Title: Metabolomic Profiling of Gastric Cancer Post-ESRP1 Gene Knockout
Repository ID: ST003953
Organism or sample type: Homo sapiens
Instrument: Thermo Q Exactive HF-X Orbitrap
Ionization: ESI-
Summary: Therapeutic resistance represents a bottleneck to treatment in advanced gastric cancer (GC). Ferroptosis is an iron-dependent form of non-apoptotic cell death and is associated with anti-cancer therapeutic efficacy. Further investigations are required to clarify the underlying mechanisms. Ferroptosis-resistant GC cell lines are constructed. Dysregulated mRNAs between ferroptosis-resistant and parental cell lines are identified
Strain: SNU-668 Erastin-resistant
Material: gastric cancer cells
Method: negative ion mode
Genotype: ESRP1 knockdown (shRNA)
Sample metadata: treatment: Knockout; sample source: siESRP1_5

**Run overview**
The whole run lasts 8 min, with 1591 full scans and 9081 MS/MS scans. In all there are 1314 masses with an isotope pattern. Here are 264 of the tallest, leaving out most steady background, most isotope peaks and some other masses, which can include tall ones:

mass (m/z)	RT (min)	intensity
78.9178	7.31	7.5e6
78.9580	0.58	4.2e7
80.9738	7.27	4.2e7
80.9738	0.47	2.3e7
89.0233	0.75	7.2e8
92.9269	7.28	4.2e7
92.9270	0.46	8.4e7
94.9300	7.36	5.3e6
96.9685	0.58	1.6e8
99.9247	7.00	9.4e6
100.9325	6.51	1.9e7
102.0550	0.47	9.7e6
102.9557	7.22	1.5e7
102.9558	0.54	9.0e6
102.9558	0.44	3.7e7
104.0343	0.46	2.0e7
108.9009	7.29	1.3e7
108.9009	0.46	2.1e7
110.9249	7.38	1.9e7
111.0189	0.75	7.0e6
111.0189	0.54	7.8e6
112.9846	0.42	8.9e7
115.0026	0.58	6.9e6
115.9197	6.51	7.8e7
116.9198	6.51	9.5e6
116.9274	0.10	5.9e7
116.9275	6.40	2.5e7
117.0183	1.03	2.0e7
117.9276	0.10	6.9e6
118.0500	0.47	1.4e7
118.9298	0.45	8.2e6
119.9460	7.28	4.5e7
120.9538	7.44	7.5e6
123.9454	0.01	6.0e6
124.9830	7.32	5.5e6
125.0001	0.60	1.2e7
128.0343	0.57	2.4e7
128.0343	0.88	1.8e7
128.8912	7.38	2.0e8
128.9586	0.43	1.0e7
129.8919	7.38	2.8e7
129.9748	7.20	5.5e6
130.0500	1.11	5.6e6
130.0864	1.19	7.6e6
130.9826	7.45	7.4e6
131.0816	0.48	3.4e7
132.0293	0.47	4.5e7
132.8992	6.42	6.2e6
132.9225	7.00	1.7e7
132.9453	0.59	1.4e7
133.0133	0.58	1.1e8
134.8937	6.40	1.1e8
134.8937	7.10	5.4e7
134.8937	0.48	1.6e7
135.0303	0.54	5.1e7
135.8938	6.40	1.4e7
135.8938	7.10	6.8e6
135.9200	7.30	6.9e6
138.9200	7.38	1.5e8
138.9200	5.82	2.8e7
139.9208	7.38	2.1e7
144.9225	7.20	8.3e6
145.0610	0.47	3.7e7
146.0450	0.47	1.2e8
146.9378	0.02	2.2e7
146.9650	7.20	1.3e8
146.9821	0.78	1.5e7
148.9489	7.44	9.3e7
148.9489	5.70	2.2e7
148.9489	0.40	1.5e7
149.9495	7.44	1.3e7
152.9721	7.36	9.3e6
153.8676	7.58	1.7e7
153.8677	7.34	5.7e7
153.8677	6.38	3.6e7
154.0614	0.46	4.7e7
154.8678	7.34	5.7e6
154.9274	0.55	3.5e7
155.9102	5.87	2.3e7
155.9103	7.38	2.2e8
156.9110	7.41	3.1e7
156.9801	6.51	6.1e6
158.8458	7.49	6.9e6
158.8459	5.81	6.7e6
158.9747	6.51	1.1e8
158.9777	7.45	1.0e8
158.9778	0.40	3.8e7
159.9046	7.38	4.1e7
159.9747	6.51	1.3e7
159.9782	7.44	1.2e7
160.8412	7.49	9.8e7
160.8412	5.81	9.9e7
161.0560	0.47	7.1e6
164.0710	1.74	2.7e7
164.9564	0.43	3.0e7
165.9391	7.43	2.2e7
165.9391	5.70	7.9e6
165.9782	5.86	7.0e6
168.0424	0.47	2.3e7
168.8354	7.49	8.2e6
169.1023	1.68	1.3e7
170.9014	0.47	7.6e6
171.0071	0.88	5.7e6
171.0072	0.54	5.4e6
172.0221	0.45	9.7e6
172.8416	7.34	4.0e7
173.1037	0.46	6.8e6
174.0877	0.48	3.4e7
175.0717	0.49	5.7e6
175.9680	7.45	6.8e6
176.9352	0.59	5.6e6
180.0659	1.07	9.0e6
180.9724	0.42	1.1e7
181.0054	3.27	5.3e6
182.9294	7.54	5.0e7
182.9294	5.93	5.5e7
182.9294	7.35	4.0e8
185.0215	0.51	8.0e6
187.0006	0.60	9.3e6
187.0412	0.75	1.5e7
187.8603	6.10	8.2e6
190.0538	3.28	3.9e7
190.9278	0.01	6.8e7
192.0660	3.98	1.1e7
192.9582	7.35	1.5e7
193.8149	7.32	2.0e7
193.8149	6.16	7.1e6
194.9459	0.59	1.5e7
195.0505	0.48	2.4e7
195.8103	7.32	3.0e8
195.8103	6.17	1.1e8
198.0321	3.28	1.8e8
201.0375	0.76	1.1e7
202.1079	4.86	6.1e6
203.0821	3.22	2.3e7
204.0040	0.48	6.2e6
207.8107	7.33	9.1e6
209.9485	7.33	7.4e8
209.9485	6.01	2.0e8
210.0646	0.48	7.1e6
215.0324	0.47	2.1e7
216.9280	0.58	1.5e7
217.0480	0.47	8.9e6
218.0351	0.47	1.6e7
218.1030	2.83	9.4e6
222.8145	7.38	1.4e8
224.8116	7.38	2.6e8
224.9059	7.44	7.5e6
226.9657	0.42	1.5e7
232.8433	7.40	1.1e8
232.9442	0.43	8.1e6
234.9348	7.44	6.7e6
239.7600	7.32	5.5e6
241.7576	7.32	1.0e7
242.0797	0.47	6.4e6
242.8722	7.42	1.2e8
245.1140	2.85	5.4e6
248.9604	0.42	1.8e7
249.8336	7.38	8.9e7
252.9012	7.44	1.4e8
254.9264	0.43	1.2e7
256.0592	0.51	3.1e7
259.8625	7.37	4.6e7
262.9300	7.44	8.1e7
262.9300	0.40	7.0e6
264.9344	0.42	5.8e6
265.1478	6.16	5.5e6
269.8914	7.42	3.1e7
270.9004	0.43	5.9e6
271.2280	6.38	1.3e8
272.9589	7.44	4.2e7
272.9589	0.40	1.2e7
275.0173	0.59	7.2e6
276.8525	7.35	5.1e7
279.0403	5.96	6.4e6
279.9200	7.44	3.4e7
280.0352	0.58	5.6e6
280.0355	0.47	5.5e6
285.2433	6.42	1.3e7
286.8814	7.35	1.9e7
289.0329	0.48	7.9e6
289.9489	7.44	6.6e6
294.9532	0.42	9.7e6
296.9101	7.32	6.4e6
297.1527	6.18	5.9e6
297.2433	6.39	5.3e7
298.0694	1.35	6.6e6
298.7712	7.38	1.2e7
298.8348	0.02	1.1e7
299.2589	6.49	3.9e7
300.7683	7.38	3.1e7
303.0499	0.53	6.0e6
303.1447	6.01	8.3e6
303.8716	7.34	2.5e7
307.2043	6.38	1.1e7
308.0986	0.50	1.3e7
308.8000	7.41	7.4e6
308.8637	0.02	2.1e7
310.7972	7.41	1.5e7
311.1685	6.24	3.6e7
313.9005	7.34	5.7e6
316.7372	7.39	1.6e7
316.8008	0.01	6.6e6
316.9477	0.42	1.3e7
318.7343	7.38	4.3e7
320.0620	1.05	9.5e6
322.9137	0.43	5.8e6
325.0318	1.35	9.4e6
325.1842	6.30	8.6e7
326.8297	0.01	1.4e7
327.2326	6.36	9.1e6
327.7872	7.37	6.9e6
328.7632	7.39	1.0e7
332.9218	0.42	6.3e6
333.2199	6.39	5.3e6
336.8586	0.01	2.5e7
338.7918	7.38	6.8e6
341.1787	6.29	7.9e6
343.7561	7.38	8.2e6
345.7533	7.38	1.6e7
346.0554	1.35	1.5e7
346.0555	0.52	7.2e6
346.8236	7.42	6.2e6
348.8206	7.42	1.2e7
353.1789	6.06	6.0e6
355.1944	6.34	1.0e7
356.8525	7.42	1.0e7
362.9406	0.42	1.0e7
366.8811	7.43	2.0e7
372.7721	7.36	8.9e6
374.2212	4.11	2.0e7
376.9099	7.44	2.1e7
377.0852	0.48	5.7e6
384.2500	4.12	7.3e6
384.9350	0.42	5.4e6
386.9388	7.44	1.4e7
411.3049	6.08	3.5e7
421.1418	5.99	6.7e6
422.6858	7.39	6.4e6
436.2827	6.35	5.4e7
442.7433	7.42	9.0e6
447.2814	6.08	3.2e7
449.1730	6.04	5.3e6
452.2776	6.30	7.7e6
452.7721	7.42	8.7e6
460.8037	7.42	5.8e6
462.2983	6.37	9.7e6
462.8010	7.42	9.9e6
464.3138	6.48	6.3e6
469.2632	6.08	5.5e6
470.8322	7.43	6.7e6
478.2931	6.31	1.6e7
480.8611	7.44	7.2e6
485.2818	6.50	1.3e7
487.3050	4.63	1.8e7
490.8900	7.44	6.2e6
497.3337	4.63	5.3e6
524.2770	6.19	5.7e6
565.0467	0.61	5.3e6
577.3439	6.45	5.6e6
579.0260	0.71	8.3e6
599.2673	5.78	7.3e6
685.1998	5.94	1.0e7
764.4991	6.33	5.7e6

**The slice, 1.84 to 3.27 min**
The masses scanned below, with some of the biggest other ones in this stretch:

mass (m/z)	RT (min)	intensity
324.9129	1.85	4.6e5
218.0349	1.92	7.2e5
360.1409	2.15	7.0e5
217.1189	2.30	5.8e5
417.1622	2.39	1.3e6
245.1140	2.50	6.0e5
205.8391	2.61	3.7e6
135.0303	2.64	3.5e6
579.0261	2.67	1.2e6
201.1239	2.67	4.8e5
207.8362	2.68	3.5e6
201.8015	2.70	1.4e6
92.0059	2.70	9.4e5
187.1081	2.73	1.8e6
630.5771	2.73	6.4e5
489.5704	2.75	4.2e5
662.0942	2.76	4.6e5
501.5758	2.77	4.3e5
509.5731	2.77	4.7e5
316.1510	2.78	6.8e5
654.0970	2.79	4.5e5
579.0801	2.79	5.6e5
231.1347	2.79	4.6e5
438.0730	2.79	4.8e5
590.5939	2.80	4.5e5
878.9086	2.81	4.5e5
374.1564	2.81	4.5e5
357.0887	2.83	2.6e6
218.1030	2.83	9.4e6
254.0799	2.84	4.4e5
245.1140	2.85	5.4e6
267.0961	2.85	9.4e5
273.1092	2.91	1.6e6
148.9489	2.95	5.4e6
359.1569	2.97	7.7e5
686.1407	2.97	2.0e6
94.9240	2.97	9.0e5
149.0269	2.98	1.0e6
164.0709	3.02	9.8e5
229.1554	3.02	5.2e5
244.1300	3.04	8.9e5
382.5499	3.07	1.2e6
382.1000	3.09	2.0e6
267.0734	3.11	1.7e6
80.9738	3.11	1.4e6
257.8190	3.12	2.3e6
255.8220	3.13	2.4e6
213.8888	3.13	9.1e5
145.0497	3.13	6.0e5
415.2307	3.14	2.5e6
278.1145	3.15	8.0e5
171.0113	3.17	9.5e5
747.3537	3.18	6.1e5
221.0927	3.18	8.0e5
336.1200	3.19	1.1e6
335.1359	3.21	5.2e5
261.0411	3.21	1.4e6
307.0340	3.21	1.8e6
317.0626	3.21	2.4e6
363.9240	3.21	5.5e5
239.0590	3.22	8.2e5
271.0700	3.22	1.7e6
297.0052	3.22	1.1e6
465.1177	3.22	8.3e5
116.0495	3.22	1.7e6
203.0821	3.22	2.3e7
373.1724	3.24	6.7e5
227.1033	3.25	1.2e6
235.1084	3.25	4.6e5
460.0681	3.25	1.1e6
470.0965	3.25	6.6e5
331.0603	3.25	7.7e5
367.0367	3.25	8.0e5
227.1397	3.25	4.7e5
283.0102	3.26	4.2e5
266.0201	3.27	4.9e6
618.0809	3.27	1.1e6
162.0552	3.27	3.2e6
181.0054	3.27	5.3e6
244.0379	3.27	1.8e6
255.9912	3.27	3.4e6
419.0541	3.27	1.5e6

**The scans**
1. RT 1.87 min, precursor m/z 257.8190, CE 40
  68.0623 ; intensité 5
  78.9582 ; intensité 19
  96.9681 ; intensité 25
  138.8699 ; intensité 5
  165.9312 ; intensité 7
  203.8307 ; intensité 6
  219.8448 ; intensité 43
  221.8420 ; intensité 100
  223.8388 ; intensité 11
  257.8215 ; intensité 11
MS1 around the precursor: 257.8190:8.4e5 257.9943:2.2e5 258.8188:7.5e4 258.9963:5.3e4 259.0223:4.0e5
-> Likely inorganic or metal-containing ion. Confidence 0.80.

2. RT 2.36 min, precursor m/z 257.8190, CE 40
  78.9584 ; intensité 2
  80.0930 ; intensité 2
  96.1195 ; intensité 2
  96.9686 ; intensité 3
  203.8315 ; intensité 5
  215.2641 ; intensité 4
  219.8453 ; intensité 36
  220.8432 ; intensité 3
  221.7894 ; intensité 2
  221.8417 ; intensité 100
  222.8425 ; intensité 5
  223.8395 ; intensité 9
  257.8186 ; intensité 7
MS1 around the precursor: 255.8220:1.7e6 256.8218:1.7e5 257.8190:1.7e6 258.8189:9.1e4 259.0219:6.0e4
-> Likely inorganic or metal-containing ion. Confidence 0.80.

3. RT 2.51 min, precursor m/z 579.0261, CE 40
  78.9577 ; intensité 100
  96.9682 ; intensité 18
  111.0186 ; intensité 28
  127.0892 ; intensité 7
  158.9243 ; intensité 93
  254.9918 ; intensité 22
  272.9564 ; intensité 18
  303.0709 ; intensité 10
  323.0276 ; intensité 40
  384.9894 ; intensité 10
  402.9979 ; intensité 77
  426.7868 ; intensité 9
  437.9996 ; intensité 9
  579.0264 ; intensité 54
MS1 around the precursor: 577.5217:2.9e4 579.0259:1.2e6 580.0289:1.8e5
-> Ion formula C15H21N2O18P2-; adduct and structure open. Confidence 0.99. Likely class: Pyrimidine nucleotides.
Peak formulas, by exact mass: 78.9577 O3P-; 96.9682 H2O4P-; 111.0186 C4H3N2O2-; 303.0709 C12H15O9-; 384.9894 C9H10N2O13P-; 579.0264 precursor

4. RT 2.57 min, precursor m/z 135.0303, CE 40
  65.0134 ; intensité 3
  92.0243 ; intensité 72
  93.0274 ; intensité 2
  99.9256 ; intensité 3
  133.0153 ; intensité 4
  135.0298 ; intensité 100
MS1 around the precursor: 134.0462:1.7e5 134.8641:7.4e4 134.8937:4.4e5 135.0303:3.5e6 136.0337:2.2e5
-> Ion formula C5H3N4O-; adduct and structure open. Confidence 0.92.
Peak formulas, by exact mass: 92.0243 C4H2N3- loss of HNCO; 135.0298 precursor

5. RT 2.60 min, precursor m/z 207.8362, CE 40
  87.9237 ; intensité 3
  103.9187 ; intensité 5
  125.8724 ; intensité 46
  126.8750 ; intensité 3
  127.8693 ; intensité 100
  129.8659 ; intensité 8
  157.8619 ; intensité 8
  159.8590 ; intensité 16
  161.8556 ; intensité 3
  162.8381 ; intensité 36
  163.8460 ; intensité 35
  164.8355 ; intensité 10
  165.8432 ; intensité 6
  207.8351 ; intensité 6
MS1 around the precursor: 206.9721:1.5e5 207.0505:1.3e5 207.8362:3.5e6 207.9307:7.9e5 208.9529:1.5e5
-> Likely inorganic or metal-containing ion. Confidence 0.80.

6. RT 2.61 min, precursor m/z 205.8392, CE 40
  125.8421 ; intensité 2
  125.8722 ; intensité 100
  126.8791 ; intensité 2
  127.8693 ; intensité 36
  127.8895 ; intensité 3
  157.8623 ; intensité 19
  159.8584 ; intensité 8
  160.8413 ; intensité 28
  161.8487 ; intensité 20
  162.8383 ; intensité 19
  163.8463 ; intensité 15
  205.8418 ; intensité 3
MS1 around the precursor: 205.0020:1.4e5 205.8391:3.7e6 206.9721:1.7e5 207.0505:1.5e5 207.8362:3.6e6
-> Likely inorganic or metal-containing ion. Confidence 0.80.

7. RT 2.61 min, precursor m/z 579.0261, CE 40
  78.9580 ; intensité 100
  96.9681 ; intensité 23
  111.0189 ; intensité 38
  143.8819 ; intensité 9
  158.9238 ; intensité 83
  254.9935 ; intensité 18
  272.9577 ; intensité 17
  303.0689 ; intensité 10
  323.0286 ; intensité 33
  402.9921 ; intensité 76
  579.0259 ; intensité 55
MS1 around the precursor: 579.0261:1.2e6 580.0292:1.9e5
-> Neutral formula C15H22N2O18P2 ([M-H]-); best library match Uridine 5'-diphosphoglucuronic acid, SMILES O=C(O)C1OC(OP(=O)(O)OP(=O)(O)OCC2OC(n3ccc(O)nc3=O)C(O)C2O)C(O)C(O)C1O. A positional isomer or stereoisomer could give the same spectrum. Class: Pyrimidine nucleotides.
Peak formulas, by exact mass: 78.9580 O3P-; 96.9681 H2O4P-; 111.0189 C4H3N2O2-; 323.0286 C7H17O10P2-; 402.9921 C9H13N2O12P2-; 579.0259 precursor

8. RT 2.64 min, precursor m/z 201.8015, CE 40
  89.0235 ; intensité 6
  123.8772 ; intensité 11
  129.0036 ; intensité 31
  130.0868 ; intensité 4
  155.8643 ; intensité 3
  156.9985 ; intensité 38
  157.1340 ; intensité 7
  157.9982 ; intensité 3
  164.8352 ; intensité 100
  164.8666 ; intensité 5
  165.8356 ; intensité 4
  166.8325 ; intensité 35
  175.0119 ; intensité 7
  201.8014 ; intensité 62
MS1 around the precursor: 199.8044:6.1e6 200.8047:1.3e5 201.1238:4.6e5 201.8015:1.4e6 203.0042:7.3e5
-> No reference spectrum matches. No confident formula.

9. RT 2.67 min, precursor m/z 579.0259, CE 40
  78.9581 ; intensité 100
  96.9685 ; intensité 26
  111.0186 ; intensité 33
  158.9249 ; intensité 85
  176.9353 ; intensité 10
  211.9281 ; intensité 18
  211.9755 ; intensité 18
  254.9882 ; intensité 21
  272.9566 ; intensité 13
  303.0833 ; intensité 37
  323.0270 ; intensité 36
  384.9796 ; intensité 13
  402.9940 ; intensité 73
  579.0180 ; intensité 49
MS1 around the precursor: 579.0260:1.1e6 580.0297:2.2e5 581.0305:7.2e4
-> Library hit: Uridine 5'-diphosphoglucuronic acid; C15H22N2O18P2; [M-H]-; O=C(O)C1OC(OP(=O)(O)OP(=O)(O)OCC2OC(n3ccc(O)nc3=O)C(O)C2O)C(O)C(O)C1O. Regioisomers cannot be ruled out by MS2.
Peak formulas, by exact mass: 78.9581 O3P-; 96.9685 H2O4P-; 111.0186 C4H3N2O2-; 323.0270 C9H12N2O9P-; 384.9796 C10H10O14P-; 402.9940 C9H13N2O12P2-; 579.0180 precursor

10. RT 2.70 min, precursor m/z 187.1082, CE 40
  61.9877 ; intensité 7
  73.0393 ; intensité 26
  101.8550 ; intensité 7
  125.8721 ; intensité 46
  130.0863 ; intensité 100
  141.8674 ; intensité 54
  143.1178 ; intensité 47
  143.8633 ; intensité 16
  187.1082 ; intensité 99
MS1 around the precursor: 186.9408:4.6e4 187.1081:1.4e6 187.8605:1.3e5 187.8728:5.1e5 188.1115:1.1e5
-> Ion C8H15N2O3-, likely [M-H]- of C8H16N2O3; structure open. Confidence 0.98. Likely class: Carboxylic acids and derivatives.
Peak formulas, by exact mass: 73.0393 C2H5N2O-; 130.0863 C6H12NO2- loss of C2H3NO; 143.1178 C7H15N2O- loss of CO2; 187.1082 precursor
Chance of each structure for C8H16N2O3 [M-H]-: Gly-Leu, CC(C)CC(NC(=O)CN)C(=O)O 0.38; Gly-Ile, CCC(C)C(NC(=O)CN)C(=O)O 0.04; other 0.58

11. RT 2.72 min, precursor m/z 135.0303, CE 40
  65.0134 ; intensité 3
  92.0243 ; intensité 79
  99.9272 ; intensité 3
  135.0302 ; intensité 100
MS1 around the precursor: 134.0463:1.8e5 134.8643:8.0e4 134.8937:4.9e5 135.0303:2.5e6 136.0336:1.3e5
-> Ion formula C5H3N4O-; adduct and structure open. Confidence 0.92.
Peak formulas, by exact mass: 65.0134 C3HN2- loss of C2H2N2O; 92.0243 C4H2N3- loss of HNCO; 135.0302 precursor

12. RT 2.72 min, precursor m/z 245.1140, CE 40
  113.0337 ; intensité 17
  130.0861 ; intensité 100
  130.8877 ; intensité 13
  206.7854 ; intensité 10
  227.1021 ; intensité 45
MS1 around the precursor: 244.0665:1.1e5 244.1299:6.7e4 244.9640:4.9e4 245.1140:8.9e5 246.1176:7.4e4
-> Ion C10H17N2O5-, likely [M-H]- of C10H18N2O5; structure open. Confidence 0.96. Likely class: Carboxylic acids and derivatives.
Peak formulas, by exact mass: 130.0861 C6H12NO2-; 227.1021 C10H15N2O4- loss of H2O
Chance of each structure for C10H18N2O5 [M-H]-: Asp-Ile, CCC(C)C(NC(=O)C(N)CC(=O)O)C(=O)O 0.11; aspartylleucine, CC(C)CC(NC(=O)C(N)CC(=O)O)C(=O)O 0.11; other 0.78

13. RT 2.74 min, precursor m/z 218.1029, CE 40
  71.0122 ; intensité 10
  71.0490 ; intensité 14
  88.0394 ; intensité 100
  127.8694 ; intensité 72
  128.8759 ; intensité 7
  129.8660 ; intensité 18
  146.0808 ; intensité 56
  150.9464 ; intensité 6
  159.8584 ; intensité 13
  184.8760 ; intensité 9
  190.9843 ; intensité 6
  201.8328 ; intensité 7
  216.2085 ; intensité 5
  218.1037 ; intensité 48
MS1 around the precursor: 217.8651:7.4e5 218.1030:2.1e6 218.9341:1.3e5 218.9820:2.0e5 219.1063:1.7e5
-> pantothenic acid, CC(C)(CO)C(O)C(=O)NCCC(=O)O; C9H17NO5, [M-H]-. No standard was run. Confidence 0.94. Likely class: Organooxygen compounds.
Peak formulas, by exact mass: 71.0490 C4H7O-; 88.0394 C3H6NO2-; 146.0808 C6H12NO3- loss of C3H4O2; 218.1037 precursor
Chance of each structure for C9H17NO5 [M-H]-: pantothenic acid, CC(C)(CO)C(O)C(=O)NCCC(=O)O 0.94; other 0.06

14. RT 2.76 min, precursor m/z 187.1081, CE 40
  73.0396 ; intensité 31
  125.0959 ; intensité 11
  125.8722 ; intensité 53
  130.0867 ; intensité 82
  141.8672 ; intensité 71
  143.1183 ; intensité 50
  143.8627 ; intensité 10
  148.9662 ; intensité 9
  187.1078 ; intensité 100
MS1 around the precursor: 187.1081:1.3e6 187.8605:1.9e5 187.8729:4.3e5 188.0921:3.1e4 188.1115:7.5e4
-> Ion C8H15N2O3-, likely [M-H]- of C8H16N2O3; structure open. Confidence 0.98.
Peak formulas, by exact mass: 73.0396 C2H5N2O-; 130.0867 C6H12NO2- loss of C2H3NO; 143.1183 C7H15N2O- loss of CO2; 187.1078 precursor
Chance of each structure for C8H16N2O3 [M-H]-: Gly-Leu, CC(C)CC(NC(=O)CN)C(=O)O 0.38; Gly-Ile, CCC(C)C(NC(=O)CN)C(=O)O 0.04; other 0.58

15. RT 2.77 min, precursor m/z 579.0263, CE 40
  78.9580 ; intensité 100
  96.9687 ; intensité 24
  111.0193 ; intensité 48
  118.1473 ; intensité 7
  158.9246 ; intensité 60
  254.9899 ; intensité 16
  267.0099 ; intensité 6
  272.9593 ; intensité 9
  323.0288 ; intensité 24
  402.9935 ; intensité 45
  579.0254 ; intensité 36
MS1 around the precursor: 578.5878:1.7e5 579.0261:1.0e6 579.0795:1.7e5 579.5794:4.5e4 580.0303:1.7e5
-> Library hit: Uridine 5'-diphosphoglucuronic acid; C15H22N2O18P2; [M-H]-; O=C(O)C1OC(OP(=O)(O)OP(=O)(O)OCC2OC(n3ccc(O)nc3=O)C(O)C2O)C(O)C(O)C1O. Isomers are not excluded.
Peak formulas, by exact mass: 78.9580 O3P-; 96.9687 H2O4P-; 111.0193 C4H3N2O2-; 254.9899 C6H8O9P-; 323.0288 C7H17O10P2-; 402.9935 C9H13N2O12P2-; 579.0254 precursor

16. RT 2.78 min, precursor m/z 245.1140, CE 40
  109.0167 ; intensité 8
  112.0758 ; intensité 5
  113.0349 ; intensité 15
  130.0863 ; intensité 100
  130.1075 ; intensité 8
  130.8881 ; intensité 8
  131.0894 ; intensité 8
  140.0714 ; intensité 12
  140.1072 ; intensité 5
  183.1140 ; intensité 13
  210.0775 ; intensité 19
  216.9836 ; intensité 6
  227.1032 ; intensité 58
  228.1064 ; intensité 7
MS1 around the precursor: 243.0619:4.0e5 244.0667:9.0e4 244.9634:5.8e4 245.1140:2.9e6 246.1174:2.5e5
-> Ion C10H17N2O5-, likely [M-H]- of C10H18N2O5; structure open. Confidence 0.99. Likely class: Carboxylic acids and derivatives.
Peak formulas, by exact mass: 112.0758 C6H10NO-; 113.0349 C4H5N2O2-; 130.0863 C6H12NO2-; 140.0714 C7H10NO2-; 140.1072 C8H14NO-; 227.1032 C10H15N2O4- loss of H2O
Chance of each structure for C10H18N2O5 [M-H]-: aspartylleucine, CC(C)CC(NC(=O)C(N)CC(=O)O)C(=O)O 0.16; Asp-Ile, CCC(C)C(NC(=O)C(N)CC(=O)O)C(=O)O 0.14; other 0.70

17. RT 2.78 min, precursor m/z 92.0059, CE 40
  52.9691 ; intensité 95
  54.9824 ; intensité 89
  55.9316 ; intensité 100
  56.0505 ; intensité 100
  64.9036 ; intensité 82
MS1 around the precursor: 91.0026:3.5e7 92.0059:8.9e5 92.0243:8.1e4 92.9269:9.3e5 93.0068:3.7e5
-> Likely inorganic or metal-containing ion. Confidence 0.65.

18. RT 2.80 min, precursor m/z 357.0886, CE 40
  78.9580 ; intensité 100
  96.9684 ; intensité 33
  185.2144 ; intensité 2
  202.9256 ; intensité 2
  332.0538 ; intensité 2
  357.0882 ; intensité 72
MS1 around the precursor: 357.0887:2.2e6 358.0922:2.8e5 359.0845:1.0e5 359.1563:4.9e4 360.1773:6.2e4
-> Ion C11H22N2O7PS-, likely [M-H]- of C11H23N2O7PS; structure open. Confidence 0.94.
Peak formulas, by exact mass: 78.9580 O3P-; 96.9684 H2O4P-; 357.0882 precursor
Chance of each structure for C11H23N2O7PS [M-H]-: Phosphopantetheine, CC(C)(COP(=O)(O)O)C(O)C(=O)NCCC(=O)NCCS 0.50; CC(C)(CO)C(OP(=O)(O)O)C(=O)NCCC(=O)NCCS 0.07; other 0.43

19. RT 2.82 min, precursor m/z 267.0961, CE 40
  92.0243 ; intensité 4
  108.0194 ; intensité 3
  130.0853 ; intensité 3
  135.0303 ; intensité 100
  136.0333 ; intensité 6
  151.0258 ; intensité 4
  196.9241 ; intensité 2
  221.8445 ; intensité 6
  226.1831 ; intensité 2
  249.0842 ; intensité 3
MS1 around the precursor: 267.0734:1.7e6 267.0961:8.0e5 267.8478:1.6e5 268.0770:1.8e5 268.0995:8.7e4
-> Comes out with scan 12, and the two masses fit one molecule, C10H18N2O5, as [M-H]- there and [M+Na-2H]- here. That would make the ion C10H16N2NaO5-.

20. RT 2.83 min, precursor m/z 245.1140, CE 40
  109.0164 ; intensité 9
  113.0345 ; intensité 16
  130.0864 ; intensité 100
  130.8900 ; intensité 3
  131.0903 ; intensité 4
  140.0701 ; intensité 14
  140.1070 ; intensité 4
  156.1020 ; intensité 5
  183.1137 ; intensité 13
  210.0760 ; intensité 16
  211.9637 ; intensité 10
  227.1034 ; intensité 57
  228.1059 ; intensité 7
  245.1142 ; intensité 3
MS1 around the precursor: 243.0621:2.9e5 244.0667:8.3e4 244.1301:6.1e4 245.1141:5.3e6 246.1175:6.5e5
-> Ion C10H17N2O5-, likely [M-H]- of C10H18N2O5; structure open. Confidence 0.99. Likely class: Carboxylic acids and derivatives.
Peak formulas, by exact mass: 113.0345 C4H5N2O2-; 130.0864 C6H12NO2-; 140.0701 C7H10NO2-; 140.1070 C8H14NO-; 156.1020 C8H14NO2- loss of C2H3NO3; 183.1137 C9H15N2O2- loss of CH2O3; 210.0760 C10H12NO4- loss of H2O + NH3; 245.1142 precursor
Chance of each structure for C10H18N2O5 [M-H]-: aspartylleucine, CC(C)CC(NC(=O)C(N)CC(=O)O)C(=O)O 0.16; Asp-Ile, CCC(C)C(NC(=O)C(N)CC(=O)O)C(=O)O 0.14; other 0.70

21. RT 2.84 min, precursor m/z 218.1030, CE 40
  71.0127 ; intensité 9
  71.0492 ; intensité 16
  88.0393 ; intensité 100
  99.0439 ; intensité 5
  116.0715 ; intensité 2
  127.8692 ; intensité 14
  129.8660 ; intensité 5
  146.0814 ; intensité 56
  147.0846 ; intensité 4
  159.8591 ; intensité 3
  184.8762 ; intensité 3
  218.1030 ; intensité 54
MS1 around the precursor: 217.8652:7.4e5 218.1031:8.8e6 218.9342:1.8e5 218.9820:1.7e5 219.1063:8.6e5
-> pantothenic acid, C9H17NO5, [M-H]-, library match (level 2). SMILES CC(C)(CO)C(O)C(=O)NCCC(=O)O. Class: Organic oxygen compounds / Organooxygen compounds.
Peak formulas, by exact mass: 71.0127 C3H3O2-; 71.0492 C4H7O-; 88.0393 C3H6NO2-; 99.0439 C5H7O2-; 116.0715 C5H10NO2-; 146.0814 C6H12NO3- loss of C3H4O2; 218.1030 precursor

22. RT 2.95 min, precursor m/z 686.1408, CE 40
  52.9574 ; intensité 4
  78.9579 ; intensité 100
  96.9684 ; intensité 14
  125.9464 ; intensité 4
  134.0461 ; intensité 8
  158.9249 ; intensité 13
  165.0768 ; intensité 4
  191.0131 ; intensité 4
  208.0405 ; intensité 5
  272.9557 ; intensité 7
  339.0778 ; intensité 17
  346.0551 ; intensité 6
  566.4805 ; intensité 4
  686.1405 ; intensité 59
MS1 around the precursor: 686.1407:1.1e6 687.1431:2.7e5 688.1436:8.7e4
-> 3'-Dephosphocoenzyme A, CC(C)(COP(=O)(O)OP(=O)(O)OCC1OC(n2cnc3c(N)ncnc32)C(O)C1O)C(O)C(=O)NCCC(=O)NCCS; C21H35N7O13P2S, [M-H]-. No standard was run. Confidence 0.96. Likely class: Purine nucleotides.
Peak formulas, by exact mass: 78.9579 O3P- metaphosphate; 96.9684 H2O4P- dihydrogen phosphate; 134.0461 C5H4N5- deprotonated adenine; 686.1405 precursor
Chance of each structure for C21H35N7O13P2S [M-H]-: 3'-Dephosphocoenzyme A, CC(C)(COP(=O)(O)OP(=O)(O)OCC1OC(n2cnc3c(N)ncnc32)C(O)C1O)C(O)C(=O)NCCC(=O)NCCS 0.96; other 0.04

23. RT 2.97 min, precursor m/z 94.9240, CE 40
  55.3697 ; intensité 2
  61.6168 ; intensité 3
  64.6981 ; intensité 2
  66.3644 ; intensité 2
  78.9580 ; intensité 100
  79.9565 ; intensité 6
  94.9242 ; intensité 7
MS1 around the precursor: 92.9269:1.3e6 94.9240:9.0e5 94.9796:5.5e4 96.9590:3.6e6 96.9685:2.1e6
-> Likely inorganic or metal-containing ion. A better scan would help confirm this. Confidence 0.78.

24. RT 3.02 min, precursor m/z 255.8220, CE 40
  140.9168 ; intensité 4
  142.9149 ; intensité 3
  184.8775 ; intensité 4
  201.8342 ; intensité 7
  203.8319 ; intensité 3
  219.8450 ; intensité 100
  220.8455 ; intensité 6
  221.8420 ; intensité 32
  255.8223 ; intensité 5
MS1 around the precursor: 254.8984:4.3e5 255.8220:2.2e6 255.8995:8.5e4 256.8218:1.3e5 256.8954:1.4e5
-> Likely inorganic or metal-containing ion. Confidence 0.80.

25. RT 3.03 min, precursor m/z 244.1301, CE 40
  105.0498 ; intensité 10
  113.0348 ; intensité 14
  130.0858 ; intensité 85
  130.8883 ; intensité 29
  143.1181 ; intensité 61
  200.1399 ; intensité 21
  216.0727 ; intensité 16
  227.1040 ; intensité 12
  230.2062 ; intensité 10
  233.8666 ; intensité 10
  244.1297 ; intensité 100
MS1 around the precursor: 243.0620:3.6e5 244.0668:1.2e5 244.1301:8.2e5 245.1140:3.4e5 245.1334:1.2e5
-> Ion C10H18N3O4-, likely [M-H]- of C10H19N3O4; structure open. Confidence 0.99. Likely class: Carboxylic acids and derivatives.
Peak formulas, by exact mass: 113.0348 C4H5N2O2-; 130.0858 C6H12NO2-; 143.1181 C7H15N2O-; 200.1399 C9H18N3O2- loss of CO2; 244.1297 precursor
Chance of each structure for C10H19N3O4 [M-H]-: Gly-Gly-Leu, CC(C)CC(NC(=O)CNC(=O)CN)C(=O)O 0.10; Gly-Gly-Ile, CCC(C)C(NC(=O)CNC(=O)CN)C(=O)O 0.04; other 0.86

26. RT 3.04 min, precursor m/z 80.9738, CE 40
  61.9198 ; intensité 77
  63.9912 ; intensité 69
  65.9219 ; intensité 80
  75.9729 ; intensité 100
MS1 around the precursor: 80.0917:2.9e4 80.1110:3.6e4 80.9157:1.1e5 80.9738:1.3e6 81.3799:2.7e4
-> Likely inorganic or metal-containing ion. Confidence 0.65.

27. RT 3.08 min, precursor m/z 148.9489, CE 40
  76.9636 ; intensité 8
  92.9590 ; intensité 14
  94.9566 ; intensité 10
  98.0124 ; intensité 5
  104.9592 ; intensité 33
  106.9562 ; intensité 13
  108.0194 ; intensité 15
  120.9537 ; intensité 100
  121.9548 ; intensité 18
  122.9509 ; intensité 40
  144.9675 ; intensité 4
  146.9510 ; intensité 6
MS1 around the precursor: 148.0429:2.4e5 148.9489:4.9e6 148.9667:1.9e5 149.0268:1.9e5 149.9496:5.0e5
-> Likely inorganic or metal-containing ion. Confidence 0.80.

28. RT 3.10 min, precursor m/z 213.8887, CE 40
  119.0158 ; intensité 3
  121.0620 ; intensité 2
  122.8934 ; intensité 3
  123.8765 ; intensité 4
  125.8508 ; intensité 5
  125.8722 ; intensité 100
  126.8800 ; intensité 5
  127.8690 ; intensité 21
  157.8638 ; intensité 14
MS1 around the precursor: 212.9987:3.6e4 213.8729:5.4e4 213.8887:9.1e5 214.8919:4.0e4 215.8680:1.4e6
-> Likely inorganic or metal-containing ion. Confidence 0.80.

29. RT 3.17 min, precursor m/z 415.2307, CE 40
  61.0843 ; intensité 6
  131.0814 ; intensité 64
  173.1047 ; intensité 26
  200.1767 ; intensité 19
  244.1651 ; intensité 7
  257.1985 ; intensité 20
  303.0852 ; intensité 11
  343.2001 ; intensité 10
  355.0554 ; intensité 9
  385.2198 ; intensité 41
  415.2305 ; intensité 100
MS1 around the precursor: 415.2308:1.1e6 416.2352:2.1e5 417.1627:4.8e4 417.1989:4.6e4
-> Ion C17H31N6O6-, likely [M-H]- of C17H32N6O6; structure open. Confidence 0.97. Likely class: Polypeptides.
Peak formulas, by exact mass: 131.0814 C5H11N2O2-; 244.1651 C11H22N3O3-; 415.2305 precursor

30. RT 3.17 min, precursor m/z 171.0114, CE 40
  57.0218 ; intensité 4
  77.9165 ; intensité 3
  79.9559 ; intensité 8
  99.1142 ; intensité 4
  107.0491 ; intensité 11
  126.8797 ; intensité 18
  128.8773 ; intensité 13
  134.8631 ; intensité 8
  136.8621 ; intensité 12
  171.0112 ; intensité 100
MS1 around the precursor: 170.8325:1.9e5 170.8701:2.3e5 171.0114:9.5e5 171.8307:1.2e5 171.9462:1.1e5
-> Ion formula probably C7H7O3S-.

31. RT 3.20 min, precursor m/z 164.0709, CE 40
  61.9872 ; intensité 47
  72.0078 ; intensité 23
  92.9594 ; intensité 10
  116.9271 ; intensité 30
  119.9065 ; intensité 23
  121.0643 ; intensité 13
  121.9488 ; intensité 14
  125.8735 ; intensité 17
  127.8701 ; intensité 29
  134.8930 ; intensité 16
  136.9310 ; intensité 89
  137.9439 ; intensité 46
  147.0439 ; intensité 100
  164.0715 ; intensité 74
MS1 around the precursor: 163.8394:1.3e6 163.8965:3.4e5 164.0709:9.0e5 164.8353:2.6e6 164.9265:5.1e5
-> Ion formula C9H10NO2-; adduct and structure open. A better scan would help confirm this. The spectrum may be mixed.

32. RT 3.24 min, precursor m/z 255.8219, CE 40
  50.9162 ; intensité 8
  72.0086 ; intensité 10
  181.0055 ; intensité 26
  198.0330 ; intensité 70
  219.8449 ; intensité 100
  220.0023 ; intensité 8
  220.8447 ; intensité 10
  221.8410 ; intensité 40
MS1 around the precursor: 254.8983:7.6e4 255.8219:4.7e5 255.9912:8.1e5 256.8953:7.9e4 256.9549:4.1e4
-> Likely inorganic or metal-containing ion. A better scan would help confirm this. Confidence 0.78. The spectrum may be mixed.

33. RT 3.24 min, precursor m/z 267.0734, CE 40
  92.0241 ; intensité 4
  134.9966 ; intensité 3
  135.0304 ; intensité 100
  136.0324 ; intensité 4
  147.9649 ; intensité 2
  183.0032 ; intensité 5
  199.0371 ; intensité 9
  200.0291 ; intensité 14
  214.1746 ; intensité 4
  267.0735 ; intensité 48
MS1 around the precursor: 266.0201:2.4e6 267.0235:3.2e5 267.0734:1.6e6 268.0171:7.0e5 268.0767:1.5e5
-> Likely Inosine, O=c1nc[nH]c2c1ncn2C1OC(CO)C(O)C1O (C10H12N4O5, [M-H]-). Confidence 0.74. Likely class: Purine nucleosides.
Peak formulas, by exact mass: 92.0241 C4H2N3-; 135.0304 C5H3N4O-; 200.0291 C6H6N3O5- loss of C4H5N; 267.0735 precursor
Chance of each structure for C10H12N4O5 [M-H]-: Inosine, O=c1nc[nH]c2c1ncn2C1OC(CO)C(O)C1O 0.74; Allopurinol riboside, OCC1OC(n2ncc3c(O)ncnc32)C(O)C1O 0.06; 2-(hydroxymethyl)-5-(7H-purin-6-yloxy)oxolane-3,4-diol, OCC1OC(Oc2ncnc3nc[nH]c23)C(O)C1O 0.04; 2-(hydroxymethyl)-5-(2-hydroxypurin-9-yl)oxolane-3,4-diol, O=c1nc2c(c[nH]1)ncn2C1OC(CO)C(O)C1O 0.03; other 0.13

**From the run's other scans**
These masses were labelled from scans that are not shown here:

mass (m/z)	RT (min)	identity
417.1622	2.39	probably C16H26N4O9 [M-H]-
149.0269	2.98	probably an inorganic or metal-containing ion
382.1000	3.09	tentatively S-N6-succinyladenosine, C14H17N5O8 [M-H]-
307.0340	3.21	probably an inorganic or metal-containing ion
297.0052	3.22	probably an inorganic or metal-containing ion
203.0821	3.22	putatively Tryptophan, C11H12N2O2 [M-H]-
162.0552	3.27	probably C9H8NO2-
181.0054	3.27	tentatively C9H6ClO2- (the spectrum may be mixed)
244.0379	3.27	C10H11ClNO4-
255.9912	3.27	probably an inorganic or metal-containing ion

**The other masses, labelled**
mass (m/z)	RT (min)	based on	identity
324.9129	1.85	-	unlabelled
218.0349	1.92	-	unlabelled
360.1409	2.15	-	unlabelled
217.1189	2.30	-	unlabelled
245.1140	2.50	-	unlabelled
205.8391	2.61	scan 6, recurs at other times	probably an inorganic or metal-containing ion (perhaps background, or a peak's tail)
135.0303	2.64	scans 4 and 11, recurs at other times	C5H3N4O- (perhaps background, or a peak's tail)
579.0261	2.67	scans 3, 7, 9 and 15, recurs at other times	putatively Uridine 5'-diphosphoglucuronic acid or an isomer, C15H22N2O18P2 [M-H]- (perhaps background, or a peak's tail)
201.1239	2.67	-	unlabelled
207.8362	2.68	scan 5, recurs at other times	probably an inorganic or metal-containing ion (perhaps background, or a peak's tail)
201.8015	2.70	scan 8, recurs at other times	unlabelled (perhaps background, or a peak's tail)
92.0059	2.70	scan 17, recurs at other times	probably an inorganic or metal-containing ion (perhaps background, or a peak's tail)
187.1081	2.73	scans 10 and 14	probably C8H16N2O3 [M-H]-
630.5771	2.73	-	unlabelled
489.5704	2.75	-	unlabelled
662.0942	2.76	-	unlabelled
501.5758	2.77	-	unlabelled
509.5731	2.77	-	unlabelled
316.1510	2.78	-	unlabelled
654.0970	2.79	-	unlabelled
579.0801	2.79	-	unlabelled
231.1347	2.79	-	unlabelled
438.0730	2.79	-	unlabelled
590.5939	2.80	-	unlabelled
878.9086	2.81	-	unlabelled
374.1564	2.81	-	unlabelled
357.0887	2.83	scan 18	probably C11H23N2O7PS [M-H]-
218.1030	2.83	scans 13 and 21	pantothenic acid, C9H17NO5 [M-H]-
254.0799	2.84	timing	probably [M+Cl]- of the molecule that gives 218.1030 (pantothenic acid)
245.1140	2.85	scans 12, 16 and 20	probably C10H18N2O5 [M-H]-
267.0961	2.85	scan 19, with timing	probably [M+Na-2H]- of the molecule that gives 245.1140 (C10H18N2O5)
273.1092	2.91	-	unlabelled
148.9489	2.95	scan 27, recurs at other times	probably an inorganic or metal-containing ion (perhaps background, or a peak's tail)
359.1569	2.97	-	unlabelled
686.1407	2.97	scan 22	3'-Dephosphocoenzyme A, C21H35N7O13P2S [M-H]-
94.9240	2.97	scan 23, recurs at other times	probably an inorganic or metal-containing ion (perhaps background, or a peak's tail)
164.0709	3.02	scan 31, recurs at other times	probably C9H10NO2- (the spectrum may be mixed) (perhaps background, or a peak's tail)
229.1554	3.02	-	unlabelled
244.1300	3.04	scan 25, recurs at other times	probably C10H19N3O4 [M-H]- (perhaps background, or a peak's tail)
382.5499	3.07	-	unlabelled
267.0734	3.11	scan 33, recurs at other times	likely Inosine, C10H12N4O5 [M-H]- (perhaps background, or a peak's tail)
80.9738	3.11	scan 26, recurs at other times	probably an inorganic or metal-containing ion (perhaps background, or a peak's tail)
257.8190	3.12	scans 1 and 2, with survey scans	probably an isotope peak of 255.8220
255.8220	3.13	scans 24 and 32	probably an inorganic or metal-containing ion
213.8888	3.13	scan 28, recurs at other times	probably an inorganic or metal-containing ion (perhaps background, or a peak's tail)
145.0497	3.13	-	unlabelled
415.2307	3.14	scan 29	probably C17H32N6O6 [M-H]-
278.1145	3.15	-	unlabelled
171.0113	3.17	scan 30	tentatively C7H7O3S-
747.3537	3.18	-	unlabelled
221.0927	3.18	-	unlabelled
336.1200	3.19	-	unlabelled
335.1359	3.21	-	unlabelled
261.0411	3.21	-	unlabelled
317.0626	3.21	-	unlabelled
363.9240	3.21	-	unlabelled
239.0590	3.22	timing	probably [M+Cl]- of the molecule that gives 203.0821 (putatively Tryptophan)
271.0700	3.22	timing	probably [M-H+HCOONa]- of the molecule that gives 203.0821 (putatively Tryptophan)
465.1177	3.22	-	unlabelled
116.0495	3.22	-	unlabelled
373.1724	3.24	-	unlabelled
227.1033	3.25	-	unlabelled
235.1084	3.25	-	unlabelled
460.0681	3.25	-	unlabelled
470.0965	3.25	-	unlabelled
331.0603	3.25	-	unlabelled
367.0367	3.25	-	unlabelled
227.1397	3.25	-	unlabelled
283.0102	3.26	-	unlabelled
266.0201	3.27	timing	probably [M-H+HCOONa]- of the molecule that gives 244.0379 (C9H10ClNO2)
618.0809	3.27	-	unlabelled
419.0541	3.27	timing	probably [2M+Na-2H]- of the molecule that gives 244.0379 (C9H10ClNO2)

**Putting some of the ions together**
- At 2.83 min, 2 masses probably come from one molecule, pantothenic acid (C9H17NO5): 218.1030 [M-H]- and 254.0799 [M+Cl]-.
- At 2.85 min, 2 masses probably come from one molecule, C10H18N2O5: 245.1140 [M-H]- and 267.0961 [M+Na-2H]-.
- At 3.22 min, 3 masses probably come from one molecule, putatively Tryptophan (C11H12N2O2): 203.0821 [M-H]-, 239.0590 [M+Cl]- and 271.0700 [M-H+HCOONa]-.
- At 3.27 min, 3 masses probably come from one molecule, C9H10ClNO2: 244.0379 [M+HCOO]-, 266.0201 [M-H+HCOONa]- and 419.0541 [2M+Na-2H]-.